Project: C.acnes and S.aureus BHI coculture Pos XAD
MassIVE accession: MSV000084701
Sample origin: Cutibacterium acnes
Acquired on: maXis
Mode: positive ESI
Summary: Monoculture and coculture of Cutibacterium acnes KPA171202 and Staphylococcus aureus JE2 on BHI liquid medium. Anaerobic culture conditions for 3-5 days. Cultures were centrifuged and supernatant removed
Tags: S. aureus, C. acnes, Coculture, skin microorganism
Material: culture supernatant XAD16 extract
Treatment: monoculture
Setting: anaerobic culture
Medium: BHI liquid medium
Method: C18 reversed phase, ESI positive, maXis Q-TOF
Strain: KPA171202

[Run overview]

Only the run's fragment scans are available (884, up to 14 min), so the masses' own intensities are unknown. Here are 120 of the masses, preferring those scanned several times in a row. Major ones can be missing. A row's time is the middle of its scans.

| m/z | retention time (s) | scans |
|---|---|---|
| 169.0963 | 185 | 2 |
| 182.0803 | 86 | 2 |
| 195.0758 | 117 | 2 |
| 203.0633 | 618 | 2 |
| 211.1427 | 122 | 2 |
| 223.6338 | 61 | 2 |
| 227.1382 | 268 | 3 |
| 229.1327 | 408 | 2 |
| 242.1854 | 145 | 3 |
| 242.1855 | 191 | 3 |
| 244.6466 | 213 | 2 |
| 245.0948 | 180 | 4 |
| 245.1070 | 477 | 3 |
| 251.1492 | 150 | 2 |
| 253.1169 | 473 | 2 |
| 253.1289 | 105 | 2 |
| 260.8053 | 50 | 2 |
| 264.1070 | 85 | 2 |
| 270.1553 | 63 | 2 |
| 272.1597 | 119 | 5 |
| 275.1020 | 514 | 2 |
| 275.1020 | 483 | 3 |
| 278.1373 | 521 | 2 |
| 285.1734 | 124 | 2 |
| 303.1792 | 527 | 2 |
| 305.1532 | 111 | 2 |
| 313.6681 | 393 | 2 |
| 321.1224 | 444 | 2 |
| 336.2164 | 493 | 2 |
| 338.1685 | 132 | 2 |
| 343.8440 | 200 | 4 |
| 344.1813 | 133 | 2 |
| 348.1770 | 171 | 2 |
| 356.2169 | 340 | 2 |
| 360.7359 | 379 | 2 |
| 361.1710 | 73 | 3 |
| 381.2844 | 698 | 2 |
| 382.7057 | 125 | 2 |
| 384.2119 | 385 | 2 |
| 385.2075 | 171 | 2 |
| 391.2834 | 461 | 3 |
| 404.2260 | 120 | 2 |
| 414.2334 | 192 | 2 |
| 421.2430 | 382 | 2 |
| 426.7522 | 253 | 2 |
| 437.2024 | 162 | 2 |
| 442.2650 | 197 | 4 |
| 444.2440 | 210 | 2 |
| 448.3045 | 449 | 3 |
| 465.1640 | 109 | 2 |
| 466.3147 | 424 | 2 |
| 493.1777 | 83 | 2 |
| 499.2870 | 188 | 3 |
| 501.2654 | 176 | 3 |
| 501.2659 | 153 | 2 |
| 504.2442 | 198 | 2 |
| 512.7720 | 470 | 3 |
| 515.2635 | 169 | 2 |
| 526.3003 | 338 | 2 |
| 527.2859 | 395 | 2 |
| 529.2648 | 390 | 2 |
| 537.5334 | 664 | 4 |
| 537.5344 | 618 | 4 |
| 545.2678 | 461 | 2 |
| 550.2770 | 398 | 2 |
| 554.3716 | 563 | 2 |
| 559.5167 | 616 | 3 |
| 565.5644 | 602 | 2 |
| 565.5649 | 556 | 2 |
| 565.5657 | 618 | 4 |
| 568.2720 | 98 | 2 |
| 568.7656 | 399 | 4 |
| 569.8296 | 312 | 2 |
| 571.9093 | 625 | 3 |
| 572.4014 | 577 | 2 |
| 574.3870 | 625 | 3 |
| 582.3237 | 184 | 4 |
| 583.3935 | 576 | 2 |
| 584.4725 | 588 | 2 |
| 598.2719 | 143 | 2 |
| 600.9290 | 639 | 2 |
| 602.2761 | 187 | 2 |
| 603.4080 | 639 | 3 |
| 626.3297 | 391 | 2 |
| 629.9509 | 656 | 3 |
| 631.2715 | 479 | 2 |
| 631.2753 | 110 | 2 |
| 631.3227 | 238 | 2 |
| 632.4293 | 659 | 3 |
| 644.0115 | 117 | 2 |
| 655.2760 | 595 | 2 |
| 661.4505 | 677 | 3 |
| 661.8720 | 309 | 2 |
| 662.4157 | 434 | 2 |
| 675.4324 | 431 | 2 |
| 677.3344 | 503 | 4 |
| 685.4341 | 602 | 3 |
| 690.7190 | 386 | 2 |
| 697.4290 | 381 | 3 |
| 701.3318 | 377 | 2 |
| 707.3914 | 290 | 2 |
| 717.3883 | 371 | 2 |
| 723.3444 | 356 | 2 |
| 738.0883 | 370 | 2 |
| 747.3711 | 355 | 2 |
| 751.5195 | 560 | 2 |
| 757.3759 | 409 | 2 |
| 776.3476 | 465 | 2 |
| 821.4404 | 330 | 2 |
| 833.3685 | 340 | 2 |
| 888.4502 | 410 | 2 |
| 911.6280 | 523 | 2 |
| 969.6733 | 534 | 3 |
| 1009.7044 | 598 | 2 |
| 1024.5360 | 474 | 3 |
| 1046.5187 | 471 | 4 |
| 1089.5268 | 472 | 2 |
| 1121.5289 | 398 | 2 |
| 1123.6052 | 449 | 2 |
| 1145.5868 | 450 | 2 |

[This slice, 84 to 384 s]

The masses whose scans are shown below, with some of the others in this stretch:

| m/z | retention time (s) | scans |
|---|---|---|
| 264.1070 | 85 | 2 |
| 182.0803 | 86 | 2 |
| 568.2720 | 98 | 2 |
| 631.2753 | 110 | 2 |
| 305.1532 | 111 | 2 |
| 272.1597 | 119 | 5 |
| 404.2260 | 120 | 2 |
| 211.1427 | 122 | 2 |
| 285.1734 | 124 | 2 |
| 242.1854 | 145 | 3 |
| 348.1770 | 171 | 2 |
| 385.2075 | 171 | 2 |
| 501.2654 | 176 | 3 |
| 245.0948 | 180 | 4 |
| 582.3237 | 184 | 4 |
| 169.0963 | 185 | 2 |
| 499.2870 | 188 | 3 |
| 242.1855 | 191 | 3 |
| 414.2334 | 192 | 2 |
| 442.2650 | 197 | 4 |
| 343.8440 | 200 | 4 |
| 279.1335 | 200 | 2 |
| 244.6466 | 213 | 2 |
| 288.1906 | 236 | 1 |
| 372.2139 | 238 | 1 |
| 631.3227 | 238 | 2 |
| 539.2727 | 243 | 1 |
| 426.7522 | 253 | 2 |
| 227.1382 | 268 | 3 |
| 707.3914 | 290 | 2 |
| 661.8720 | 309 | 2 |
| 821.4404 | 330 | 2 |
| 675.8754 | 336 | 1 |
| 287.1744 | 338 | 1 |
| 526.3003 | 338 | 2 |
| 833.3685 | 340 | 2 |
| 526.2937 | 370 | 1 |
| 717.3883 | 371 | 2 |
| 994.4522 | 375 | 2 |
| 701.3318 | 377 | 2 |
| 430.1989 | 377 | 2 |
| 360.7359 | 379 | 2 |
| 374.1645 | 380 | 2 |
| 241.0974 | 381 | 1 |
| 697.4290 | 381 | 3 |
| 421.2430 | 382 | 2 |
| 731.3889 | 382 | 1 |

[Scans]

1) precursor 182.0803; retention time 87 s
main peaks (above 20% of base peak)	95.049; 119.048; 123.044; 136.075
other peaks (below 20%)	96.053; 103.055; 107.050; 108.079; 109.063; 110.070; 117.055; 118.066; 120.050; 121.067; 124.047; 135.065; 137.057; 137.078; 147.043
The ion is C9H12NO3+. Another ion of the same compound would help confirm this.
Peaks: 95.049 C6H7O+ (loss of C3H5NO2); 103.055 C8H7+ (loss of CH5NO3); 123.044 C7H7O2+ (loss of C2H5NO); 147.043 C9H7O2+ (loss of H2O + NH3)

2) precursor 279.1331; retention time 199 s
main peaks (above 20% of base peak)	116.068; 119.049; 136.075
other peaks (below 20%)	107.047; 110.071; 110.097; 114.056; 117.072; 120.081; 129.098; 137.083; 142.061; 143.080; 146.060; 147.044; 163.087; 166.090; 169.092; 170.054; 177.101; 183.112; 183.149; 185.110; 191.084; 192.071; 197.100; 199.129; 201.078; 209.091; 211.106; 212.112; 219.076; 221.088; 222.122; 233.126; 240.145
Ion C14H19N2O4+, likely [M+H]+ of C14H18N2O4; structure open. Likely class: Carboxylic acids and derivatives.
Peaks: 114.056 C5H8NO2+; 119.049 C8H7O+; 120.081 C8H10N+; 136.075 C8H10NO+; 146.060 C9H8NO+; 147.044 C9H7O2+; 183.112 C9H15N2O2+ (loss of C5H4O2)

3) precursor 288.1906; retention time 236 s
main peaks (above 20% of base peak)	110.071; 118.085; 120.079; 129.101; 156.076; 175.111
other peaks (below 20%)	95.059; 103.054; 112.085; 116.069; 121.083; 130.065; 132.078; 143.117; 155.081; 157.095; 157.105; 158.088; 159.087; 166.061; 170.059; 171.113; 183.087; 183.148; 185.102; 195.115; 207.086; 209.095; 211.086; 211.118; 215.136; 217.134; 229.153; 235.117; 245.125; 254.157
Ion C13H26N3O4+, likely [M+H]+ of C13H25N3O4; structure open.
Peaks: 103.054 C8H7+; 110.071 C5H8N3+; 116.069 C5H10NO2+; 118.085 C5H12NO2+; 120.079 C8H10N+; 129.101 C6H13N2O+; 130.065 C9H8N+; 143.117 C7H15N2O+; 155.081 C7H11N2O2+; 156.076 C6H10N3O2+; 171.113 C8H15N2O2+; 175.111 C12H15O+; 183.148 C10H19N2O+; 229.153 C11H21N2O3+ (loss of C2H5NO)

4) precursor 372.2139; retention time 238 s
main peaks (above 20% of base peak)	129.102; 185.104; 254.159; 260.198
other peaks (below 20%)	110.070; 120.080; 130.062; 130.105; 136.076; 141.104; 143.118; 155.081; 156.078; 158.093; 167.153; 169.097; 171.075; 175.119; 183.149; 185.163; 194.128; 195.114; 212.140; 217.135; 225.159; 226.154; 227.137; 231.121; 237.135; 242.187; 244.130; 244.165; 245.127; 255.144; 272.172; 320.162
Fragments with one fitting formula: 169.097 C8H13N2O2+, 167.153 C10H19N2+, 155.081 C7H11N2O2+, 143.118 C7H15N2O+, 129.102 C6H13N2O+, 120.080 C8H10N+.

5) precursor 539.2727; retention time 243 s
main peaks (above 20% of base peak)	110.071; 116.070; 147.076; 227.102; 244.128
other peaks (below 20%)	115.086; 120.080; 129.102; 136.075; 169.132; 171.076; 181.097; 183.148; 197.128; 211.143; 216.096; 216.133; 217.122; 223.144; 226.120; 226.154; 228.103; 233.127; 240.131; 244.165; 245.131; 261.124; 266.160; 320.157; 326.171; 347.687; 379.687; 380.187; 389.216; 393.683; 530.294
Fragments with one fitting formula: 147.076 C5H11N2O3+, 136.075 C8H10NO+, 129.102 C6H13N2O+, 120.080 C8H10N+, 116.070 C5H10NO2+, 110.071 C5H8N3+.

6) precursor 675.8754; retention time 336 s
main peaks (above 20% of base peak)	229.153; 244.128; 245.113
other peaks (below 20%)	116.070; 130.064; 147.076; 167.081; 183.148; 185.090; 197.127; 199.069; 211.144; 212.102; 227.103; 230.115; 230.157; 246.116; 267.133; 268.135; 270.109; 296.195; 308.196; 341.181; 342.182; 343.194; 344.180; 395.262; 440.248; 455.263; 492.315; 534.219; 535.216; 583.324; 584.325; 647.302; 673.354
Fragments with one fitting formula: 147.076 C5H11N2O3+, 130.064 C9H8N+.

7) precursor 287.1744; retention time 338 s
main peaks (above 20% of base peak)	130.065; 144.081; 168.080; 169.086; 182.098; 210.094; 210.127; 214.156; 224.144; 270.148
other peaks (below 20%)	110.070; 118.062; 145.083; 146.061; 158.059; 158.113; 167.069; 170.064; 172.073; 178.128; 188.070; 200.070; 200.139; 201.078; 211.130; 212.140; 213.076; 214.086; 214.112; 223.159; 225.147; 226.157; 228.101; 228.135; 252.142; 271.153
Tentatively CCCCCC1NC(C(=O)O)Cc2c1[nH]c1ccccc21 or a related isomer (C17H22N2O2, [M+H]+).
Ranked candidates for C17H22N2O2 [M+H]+: 0.39 CCCCCC1NC(C(=O)O)Cc2c1[nH]c1ccccc21; 0.61 something else
Peaks: 130.065 C9H8N+; 144.081 C10H10N+; 158.059 C10H8NO+; 168.080 C12H10N+; 188.070 C11H10NO2+ (loss of C6H13N); 200.070 C12H10NO2+ (loss of C5H13N); 210.127 C15H16N+ (loss of C2H7NO2); 214.086 C13H12NO2+ (loss of C4H11N); 228.101 C14H14NO2+ (loss of C3H9N); 270.148 C17H20NO2+ (loss of NH3)

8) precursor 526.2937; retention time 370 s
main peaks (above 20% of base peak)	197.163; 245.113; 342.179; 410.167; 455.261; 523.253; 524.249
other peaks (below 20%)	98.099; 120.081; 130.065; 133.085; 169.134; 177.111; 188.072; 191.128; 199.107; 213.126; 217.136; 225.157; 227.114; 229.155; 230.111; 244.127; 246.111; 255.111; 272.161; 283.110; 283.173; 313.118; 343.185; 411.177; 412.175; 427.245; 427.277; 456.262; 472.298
Fragments with one fitting formula: 130.065 C9H8N+, 120.081 C8H10N+.

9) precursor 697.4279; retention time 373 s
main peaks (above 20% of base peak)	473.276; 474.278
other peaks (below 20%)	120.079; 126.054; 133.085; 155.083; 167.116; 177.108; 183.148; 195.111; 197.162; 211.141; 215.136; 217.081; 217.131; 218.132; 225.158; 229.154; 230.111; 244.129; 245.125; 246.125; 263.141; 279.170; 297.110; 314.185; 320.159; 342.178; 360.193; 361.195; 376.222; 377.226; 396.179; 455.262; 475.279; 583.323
Ion C37H57N6O7+, likely [M+H]+ of C37H56N6O7; structure open. Likely class: Polypeptides.
Peaks: 225.158 C12H21N2O2+; 229.154 C11H21N2O3+; 244.129 C10H18N3O4+; 245.125 C9H17N4O4+; 279.170 C15H23N2O3+; 376.222 C20H30N3O4+

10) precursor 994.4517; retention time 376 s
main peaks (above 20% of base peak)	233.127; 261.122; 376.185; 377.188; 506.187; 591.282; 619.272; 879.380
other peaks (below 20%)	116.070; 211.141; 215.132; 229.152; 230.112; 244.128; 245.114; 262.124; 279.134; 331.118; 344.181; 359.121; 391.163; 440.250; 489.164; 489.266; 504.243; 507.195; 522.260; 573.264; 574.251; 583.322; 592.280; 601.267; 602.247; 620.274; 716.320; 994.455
Tentative composition C47H64N9O15+.
Peaks: 116.070 C5H10NO2+; 230.112 C9H16N3O4+; 233.127 C13H17N2O2+; 244.128 C10H18N3O4+; 245.114 C11H13N6O+; 279.134 C15H15N6+; 331.118 C19H15N4O2+; 359.121 C14H15N8O4+; 376.185 C19H26N3O5+; 879.380 C46H53N7O11+•; 994.455 C47H64N9O15+ (precursor)

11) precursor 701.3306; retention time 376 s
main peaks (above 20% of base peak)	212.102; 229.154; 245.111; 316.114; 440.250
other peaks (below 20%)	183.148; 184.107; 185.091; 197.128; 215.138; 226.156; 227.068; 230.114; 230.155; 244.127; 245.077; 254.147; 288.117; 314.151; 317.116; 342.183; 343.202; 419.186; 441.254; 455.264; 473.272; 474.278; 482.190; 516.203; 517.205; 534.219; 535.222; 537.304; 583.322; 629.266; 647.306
Formula only (level 4): C35H41FN10O5, [M+H]+.
Peaks: 183.148 C10H19N2O+; 184.107 C8H14N3O2+; 212.102 C9H14N3O3+; 226.156 C8H21FN3O3+; 229.154 C11H21N2O3+; 245.077 C10H9N6O2+; 516.203 C28H27FN5O4+; 583.322 C31H39N10O2+; 647.306 C33H40FN8O5+ (loss of C2H2N2)

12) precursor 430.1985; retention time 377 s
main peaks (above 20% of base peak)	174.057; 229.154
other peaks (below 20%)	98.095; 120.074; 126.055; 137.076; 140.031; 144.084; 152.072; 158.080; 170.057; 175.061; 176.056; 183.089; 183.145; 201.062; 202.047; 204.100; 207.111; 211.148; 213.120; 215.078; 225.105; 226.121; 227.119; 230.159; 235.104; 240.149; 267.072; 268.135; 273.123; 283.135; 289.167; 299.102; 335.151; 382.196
Ion C19H32N3O6S+, likely [M+H]+ of C19H31N3O6S; structure open. Likely class: Carboxylic acids and derivatives.
Peaks: 126.055 C6H8NO2+; 158.080 C7H12NO3+; 170.057 C8H10O4+•; 174.057 C7H12NO2S+; 176.056 C6H10NO5+; 202.047 C8H10O6+•; 211.148 C16H19+; 225.105 C11H17N2OS+; 226.121 C7H20N3O3S+; 229.154 C11H21N2O3+; 268.135 C14H22NO2S+; 335.151 C15H27O6S+ (loss of C4H5N3); 382.196 C18H28N3O6+ (loss of CH4S)

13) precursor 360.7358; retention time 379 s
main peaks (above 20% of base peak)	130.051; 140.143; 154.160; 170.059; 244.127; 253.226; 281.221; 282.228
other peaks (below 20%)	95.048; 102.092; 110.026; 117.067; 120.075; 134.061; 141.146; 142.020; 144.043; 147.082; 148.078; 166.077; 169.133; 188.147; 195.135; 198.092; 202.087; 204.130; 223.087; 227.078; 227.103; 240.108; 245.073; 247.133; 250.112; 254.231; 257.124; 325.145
Fragments with one fitting formula: 140.143 C9H18N+.

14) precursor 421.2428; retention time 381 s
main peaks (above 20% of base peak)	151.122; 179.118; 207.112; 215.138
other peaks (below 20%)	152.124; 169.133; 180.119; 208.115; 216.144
Ion C21H33N4O5+, likely [M+H]+ of C21H32N4O5; structure open. Likely class: Carboxylic acids and derivatives.
Peaks: 151.122 C9H15N2+; 179.118 C10H15N2O+; 207.112 C11H15N2O2+; 215.138 C10H19N2O3+

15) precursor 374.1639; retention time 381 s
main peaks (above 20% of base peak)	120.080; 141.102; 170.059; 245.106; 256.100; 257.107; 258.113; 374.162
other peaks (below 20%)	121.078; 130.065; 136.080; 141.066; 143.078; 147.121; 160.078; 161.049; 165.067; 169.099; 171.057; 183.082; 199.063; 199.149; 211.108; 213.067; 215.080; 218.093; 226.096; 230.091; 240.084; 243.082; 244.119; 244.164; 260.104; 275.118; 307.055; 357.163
Fragments with one fitting formula: 141.102 C7H13N2O+, 130.065 C9H8N+, 120.080 C8H10N+.

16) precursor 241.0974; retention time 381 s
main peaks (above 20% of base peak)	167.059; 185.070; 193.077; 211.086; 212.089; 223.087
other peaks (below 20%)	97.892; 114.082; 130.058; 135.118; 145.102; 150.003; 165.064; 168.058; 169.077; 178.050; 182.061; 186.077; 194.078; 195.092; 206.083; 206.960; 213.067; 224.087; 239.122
Ion C14H13N2O2+, likely [M+H]+ of C14H12N2O2; structure open.
Ranked candidates for C14H12N2O2 [M+H]+: 0.18 3-hydroxy-1-(9H-pyrido[3,4-b]indol-1-yl)propan-1-one, O=C(CCO)c1nccc2c1[nH]c1ccccc12 (in silico); 0.82 something else
Peaks: 167.059 C11H7N2+ (loss of C3H6O2); 185.070 C11H9N2O+ (loss of C3H4O); 195.092 C13H11N2+ (loss of CH2O2); 211.086 C13H11N2O+ (loss of CH2O); 223.087 C14H11N2O+ (loss of H2O)

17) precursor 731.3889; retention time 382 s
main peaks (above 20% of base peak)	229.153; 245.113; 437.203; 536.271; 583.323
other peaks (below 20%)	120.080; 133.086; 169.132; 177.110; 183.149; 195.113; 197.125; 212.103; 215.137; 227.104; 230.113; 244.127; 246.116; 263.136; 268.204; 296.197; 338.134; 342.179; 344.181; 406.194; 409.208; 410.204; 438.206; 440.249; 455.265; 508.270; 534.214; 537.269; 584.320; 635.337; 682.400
Fragments with one fitting formula: 133.086 C6H13O3+, 120.080 C8H10N+.

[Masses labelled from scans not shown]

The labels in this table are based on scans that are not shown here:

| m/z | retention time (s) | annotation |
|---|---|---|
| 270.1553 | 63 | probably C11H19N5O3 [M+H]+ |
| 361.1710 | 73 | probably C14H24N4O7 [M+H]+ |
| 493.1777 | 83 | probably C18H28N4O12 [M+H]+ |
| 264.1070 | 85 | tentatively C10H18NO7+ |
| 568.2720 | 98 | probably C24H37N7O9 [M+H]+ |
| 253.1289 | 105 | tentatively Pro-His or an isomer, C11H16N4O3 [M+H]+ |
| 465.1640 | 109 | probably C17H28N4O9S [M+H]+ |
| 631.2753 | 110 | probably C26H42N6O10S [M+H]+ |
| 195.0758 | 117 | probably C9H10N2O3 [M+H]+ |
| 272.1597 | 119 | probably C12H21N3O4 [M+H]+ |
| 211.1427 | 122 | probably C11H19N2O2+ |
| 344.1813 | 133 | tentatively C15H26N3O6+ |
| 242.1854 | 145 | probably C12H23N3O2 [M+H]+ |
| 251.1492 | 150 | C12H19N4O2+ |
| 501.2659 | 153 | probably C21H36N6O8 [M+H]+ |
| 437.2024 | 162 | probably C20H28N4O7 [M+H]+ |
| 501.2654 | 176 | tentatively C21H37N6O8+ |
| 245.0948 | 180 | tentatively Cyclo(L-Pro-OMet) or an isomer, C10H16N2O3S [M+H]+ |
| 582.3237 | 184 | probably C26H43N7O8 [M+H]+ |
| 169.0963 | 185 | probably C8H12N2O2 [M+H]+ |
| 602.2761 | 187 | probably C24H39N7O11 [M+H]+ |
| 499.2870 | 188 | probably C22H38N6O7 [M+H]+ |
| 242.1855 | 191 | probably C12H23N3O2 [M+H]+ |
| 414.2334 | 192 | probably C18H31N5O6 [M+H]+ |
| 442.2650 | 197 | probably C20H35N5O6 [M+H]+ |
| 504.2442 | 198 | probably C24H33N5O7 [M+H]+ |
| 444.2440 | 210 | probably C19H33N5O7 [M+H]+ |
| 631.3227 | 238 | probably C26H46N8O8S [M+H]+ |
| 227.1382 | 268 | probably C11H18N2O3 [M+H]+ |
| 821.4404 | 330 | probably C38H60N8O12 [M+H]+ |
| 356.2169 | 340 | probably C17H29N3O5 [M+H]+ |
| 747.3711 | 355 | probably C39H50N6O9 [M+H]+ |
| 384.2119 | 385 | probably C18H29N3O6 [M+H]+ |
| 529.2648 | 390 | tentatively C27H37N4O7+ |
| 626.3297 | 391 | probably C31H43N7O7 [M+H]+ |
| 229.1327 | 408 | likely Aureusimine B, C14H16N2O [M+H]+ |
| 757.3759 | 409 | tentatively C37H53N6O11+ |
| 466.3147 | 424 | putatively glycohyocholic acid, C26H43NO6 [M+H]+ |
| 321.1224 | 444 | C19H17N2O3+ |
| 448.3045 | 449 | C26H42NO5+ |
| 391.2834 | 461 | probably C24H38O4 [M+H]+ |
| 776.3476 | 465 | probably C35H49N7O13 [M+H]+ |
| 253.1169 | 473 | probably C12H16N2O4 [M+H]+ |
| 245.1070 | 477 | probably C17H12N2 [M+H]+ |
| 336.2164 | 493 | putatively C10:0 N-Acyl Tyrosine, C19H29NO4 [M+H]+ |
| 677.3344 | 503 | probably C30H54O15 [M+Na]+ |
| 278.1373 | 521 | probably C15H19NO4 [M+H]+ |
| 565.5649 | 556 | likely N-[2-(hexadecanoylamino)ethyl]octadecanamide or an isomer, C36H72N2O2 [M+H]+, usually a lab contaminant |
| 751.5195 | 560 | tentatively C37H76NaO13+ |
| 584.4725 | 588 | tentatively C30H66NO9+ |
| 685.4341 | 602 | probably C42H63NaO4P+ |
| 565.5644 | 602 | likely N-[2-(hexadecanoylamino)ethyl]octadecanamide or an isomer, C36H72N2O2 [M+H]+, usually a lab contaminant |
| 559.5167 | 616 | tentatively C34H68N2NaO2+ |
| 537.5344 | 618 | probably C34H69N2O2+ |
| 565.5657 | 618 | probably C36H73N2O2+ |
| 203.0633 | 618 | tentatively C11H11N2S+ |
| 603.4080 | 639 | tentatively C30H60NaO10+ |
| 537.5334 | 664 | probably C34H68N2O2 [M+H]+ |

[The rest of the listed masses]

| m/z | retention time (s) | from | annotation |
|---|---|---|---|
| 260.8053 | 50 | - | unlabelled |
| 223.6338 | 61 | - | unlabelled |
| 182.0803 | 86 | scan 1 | probably C9H12NO3+ |
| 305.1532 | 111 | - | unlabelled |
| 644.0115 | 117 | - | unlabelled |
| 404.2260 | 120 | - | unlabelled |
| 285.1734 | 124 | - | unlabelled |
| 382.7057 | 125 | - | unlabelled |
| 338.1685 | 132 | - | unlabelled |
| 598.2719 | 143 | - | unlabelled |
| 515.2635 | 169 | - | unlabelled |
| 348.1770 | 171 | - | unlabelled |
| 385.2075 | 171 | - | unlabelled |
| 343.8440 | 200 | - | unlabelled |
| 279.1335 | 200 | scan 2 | probably C14H18N2O4 [M+H]+ |
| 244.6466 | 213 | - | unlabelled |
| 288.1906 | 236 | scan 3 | probably C13H25N3O4 [M+H]+ |
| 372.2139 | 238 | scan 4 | unlabelled |
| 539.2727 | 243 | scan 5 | unlabelled |
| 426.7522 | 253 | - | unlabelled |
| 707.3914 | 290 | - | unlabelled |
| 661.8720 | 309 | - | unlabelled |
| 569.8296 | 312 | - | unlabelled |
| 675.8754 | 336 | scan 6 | unlabelled |
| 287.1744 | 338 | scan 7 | tentatively CCCCCC1NC(C(=O)O)Cc2c1[nH]c1ccccc21 or an isomer, C17H22N2O2 [M+H]+ |
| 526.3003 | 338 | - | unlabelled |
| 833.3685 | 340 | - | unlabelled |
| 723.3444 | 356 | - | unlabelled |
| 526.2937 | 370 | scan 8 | unlabelled |
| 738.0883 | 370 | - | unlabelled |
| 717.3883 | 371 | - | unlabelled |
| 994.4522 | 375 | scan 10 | tentatively C47H64N9O15+ |
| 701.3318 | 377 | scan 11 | probably C35H41FN10O5 [M+H]+ |
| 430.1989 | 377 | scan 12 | probably C19H31N3O6S [M+H]+ |
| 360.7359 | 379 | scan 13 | unlabelled |
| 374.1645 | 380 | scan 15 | unlabelled |
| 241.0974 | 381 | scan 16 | probably C14H12N2O2 [M+H]+ |
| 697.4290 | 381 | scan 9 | probably C37H56N6O7 [M+H]+ |
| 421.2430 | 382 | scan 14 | probably C21H32N4O5 [M+H]+ |
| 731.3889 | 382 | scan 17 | unlabelled |
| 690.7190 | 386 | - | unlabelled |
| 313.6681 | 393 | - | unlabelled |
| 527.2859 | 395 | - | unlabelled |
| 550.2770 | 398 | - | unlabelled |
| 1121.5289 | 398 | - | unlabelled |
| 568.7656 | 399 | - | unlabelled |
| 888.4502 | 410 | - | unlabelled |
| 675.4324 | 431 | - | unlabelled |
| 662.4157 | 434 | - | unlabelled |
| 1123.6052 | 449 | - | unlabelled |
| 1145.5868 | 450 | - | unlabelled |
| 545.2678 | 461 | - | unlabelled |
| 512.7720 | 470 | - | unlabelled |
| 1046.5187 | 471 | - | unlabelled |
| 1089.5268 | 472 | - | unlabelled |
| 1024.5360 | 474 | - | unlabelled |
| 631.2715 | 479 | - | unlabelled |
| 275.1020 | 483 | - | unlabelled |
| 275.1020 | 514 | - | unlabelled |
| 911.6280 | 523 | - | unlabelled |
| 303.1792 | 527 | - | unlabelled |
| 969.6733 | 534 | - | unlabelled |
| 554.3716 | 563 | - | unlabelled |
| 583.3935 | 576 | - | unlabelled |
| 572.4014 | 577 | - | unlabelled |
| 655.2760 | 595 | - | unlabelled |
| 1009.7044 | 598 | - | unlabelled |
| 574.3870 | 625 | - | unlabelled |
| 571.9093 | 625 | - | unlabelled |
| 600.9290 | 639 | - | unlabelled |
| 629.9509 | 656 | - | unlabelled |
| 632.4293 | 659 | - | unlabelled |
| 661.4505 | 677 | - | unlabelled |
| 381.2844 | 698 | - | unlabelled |